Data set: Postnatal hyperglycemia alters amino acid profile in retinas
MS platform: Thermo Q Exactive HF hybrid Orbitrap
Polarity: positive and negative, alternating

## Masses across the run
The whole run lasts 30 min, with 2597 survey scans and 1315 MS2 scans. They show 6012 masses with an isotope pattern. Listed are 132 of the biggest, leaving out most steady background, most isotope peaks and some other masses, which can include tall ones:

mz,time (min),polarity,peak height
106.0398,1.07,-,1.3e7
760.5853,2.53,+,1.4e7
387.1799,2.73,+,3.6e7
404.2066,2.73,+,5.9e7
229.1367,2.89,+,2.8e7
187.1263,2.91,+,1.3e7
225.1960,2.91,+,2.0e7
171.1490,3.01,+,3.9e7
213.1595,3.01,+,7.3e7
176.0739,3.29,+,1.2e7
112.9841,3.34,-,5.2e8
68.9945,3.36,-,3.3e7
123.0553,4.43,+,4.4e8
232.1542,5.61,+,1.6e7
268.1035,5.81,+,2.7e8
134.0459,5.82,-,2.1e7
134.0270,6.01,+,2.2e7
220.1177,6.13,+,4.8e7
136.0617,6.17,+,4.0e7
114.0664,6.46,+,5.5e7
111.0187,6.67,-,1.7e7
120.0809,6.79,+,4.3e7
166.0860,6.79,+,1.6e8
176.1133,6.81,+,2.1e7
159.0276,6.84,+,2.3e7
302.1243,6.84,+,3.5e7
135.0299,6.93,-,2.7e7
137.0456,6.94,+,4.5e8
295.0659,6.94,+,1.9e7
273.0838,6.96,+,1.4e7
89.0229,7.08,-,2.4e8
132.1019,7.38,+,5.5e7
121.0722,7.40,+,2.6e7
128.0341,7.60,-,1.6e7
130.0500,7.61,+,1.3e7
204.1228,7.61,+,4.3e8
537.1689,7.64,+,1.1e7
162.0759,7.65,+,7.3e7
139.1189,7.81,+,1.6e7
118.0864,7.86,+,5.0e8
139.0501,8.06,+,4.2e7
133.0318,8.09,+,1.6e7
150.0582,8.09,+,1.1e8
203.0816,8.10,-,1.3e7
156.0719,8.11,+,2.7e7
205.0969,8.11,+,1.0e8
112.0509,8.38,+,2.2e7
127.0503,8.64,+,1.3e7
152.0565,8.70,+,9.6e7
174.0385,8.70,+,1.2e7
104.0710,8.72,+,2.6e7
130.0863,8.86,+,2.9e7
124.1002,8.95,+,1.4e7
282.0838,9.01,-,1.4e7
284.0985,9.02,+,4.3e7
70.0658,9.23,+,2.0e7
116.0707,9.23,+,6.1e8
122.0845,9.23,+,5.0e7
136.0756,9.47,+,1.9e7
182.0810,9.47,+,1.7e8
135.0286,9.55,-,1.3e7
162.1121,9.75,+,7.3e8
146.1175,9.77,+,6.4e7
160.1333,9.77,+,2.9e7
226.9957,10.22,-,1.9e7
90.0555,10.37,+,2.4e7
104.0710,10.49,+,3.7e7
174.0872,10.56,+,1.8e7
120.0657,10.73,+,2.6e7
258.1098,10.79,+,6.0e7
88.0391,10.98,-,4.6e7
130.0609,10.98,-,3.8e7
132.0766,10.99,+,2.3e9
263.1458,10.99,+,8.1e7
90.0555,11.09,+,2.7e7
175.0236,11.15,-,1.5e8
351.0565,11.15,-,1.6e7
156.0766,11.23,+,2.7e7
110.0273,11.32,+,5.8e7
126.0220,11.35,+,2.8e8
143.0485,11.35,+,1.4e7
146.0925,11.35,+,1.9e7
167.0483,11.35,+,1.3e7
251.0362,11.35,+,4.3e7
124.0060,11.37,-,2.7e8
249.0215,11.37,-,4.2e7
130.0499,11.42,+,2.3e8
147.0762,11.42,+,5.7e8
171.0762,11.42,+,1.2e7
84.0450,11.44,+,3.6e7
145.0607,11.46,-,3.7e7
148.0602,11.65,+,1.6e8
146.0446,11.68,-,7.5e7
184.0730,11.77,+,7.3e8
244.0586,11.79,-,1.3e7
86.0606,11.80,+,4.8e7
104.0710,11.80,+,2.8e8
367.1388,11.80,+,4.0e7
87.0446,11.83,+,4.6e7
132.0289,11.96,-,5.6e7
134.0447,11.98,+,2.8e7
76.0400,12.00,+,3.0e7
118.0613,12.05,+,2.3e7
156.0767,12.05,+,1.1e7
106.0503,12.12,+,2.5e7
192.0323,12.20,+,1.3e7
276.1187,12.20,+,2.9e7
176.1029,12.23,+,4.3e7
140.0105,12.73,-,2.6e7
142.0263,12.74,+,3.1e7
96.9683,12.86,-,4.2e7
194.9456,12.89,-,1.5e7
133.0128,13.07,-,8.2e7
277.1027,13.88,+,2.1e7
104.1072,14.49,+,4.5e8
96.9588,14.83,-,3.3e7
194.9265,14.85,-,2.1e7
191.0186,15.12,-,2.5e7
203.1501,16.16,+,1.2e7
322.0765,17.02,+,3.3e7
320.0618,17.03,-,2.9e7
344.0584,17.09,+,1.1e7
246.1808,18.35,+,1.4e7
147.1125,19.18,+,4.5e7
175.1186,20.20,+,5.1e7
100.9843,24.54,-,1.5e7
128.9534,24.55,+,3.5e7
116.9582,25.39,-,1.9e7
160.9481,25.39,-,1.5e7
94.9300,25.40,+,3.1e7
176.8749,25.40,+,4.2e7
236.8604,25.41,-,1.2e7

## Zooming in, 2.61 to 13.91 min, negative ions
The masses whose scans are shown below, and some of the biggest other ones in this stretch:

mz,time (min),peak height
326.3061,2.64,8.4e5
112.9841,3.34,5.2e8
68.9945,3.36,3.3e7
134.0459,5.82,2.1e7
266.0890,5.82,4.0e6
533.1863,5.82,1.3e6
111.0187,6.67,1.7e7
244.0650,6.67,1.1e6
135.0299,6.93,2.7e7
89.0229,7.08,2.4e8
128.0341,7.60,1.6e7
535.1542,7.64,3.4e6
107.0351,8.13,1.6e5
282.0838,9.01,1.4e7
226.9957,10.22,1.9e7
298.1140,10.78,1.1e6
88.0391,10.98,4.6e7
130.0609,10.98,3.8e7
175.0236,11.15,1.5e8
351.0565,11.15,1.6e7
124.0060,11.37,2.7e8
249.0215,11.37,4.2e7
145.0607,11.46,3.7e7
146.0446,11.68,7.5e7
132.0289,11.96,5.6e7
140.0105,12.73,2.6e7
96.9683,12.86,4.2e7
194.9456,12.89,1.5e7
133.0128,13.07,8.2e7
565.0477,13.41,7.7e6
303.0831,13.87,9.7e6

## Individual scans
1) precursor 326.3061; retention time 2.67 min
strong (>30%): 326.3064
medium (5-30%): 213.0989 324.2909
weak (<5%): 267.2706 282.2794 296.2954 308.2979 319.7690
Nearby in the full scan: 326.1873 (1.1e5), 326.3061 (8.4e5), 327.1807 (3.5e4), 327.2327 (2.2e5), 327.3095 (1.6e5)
Composition C20H40NO2-; not identified further.

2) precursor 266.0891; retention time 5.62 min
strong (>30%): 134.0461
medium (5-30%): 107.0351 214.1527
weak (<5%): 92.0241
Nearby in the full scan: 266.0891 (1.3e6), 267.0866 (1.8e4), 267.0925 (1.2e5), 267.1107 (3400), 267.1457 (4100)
Likely Adenosine, Nc1ncnc2c1ncn2C1OC(CO)C(O)C1O (C10H13N5O4, [M-H]-). Estimated probability 0.76.
Possible structures for C10H13N5O4 [M-H]- (probability):
Adenosine, Nc1ncnc2c1ncn2C1OC(CO)C(O)C1O, p=76%
something else, p=24%
Fragment ions:
134.0461: C4H8NO4-
107.0351: C3H7O4-

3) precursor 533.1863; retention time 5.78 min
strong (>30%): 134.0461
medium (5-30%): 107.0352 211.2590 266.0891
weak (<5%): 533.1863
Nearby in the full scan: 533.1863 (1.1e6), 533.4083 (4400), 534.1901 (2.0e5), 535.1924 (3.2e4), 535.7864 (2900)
Elutes with scan 2, and the two masses fit one molecule, C10H13N5O4, as [M-H]- there and [2M-H]- here. So this ion is probably C20H25N10O8-.
Fragment ions:
533.1863: precursor
134.0461: C4H8NO4-
107.0352: C3H7O4-

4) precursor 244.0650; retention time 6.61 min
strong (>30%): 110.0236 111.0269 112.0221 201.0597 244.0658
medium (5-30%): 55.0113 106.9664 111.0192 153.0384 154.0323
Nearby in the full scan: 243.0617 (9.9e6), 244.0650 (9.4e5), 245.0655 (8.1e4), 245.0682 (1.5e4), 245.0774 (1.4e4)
Losses from the precursor: HNCO to 201.0597, C5H8O4 to 112.0221. No confident formula. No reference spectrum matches.

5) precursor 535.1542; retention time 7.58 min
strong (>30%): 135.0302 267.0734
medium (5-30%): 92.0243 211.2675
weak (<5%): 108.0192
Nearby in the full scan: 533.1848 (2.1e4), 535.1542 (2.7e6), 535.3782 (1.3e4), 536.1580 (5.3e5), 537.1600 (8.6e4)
Composition C20H23N8O10-; not identified further. Estimated probability 0.98.
Fragment ions:
135.0302: C4H7O5-

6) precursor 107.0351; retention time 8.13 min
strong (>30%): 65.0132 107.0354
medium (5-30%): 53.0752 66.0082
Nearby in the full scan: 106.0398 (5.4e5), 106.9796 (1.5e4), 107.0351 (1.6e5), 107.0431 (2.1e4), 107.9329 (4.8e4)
Tentative composition C3H7O4-. Some main peaks are unassigned, so the spectrum may be mixed.

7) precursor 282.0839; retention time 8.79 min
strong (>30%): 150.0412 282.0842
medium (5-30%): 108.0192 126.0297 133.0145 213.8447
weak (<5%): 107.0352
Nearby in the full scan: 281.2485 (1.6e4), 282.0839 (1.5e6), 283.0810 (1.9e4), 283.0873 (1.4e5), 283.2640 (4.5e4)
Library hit: Guanosine; C10H13N5O5; [M-H]-; O1C(CO)C(O)C(O)C1n1cnc2c(O)nc(=N)[nH]c21. No standard was run, so an isomer is possible. (Nucleosides, nucleotides, and analogues / Purine nucleosides).
Fragment ions:
282.0842: precursor
150.0412: C4H8NO5-
133.0145: C4H5O5-
107.0352: C3H7O4-

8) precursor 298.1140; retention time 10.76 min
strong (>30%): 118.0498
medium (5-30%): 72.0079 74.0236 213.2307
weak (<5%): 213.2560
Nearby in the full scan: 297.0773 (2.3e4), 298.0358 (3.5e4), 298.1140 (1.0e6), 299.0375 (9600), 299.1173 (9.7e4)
Composition C10H20NO9-; not identified further. A better scan would help confirm this.

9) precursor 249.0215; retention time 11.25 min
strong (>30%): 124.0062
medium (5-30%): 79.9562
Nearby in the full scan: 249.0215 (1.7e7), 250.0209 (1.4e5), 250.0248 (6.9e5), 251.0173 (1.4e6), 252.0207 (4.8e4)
Tentative composition C4H13N2O6S2-.

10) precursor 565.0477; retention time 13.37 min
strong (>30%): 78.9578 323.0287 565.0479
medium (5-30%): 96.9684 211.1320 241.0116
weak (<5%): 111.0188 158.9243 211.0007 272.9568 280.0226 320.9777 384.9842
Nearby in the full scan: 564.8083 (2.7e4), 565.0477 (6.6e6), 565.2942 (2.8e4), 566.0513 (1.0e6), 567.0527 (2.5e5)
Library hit: Uridine diphosphate glucose; C15H24N2O17P2; [M-H]-; O=c1ccn(C2OC(COP(=O)(O)OP(=O)(O)OC3OC(CO)C(O)C(O)C3O)C(O)C2O)c(=O)[nH]1. A positional isomer or stereoisomer could give the same spectrum.
Fragment ions:
565.0479: precursor
384.9842: C9H11N2O11P2-
323.0287: C9H12N2O9P-
320.9777: C8H6N2O10P-
280.0226: C8H11NO8P-

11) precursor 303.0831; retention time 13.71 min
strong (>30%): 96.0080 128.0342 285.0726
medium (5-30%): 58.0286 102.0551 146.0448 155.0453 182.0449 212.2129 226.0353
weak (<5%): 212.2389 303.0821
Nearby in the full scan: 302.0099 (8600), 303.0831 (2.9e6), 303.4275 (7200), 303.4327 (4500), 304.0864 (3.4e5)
spaglumic acid, C11H16N2O8, [M-H]-, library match (level 2). SMILES CC(=O)NC(CC(=O)O)C(=O)NC(CCC(=O)O)C(=O)O Stereochemistry is not determined. (Organic acids and derivatives > Carboxylic acids and derivatives).
Fragment ions:
303.0821: precursor
285.0726: C11H13N2O7-
226.0353: C9H8NO6-

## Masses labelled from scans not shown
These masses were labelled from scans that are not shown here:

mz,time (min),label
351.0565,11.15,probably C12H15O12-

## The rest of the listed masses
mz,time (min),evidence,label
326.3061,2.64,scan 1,probably C20H40NO2-
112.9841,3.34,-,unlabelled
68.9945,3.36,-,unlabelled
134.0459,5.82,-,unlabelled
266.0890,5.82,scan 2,"likely Adenosine, C10H13N5O4 [M-H]-"
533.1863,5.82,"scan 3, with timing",probably [2M-H]- of the molecule that gives 266.0890 (likely Adenosine)
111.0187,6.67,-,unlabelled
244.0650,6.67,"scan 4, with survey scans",probably an isotope peak of 243.0617
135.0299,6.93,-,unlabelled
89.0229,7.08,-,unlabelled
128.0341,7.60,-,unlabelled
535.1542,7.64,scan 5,C20H23N8O10-
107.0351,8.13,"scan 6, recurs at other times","tentatively C3H7O4- (the spectrum may be mixed) (perhaps background, or a peak's tail)"
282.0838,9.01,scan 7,"putatively Guanosine, C10H13N5O5 [M-H]-"
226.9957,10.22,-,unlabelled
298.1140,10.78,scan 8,probably C10H20NO9-
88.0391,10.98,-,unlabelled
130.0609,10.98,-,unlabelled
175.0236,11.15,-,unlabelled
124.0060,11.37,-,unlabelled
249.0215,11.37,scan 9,tentatively C4H13N2O6S2-
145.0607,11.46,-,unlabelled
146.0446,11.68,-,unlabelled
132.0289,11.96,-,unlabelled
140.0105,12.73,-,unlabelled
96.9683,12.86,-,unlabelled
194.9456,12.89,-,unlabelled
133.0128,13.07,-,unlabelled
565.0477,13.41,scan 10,"putatively Uridine diphosphate glucose or an isomer, C15H24N2O17P2 [M-H]-"
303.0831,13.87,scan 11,"putatively spaglumic acid, C11H16N2O8 [M-H]-"

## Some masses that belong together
- At 5.82 min, 2 masses probably come from one molecule, likely Adenosine (C10H13N5O4): 266.0890 [M-H]- and 533.1863 [2M-H]-.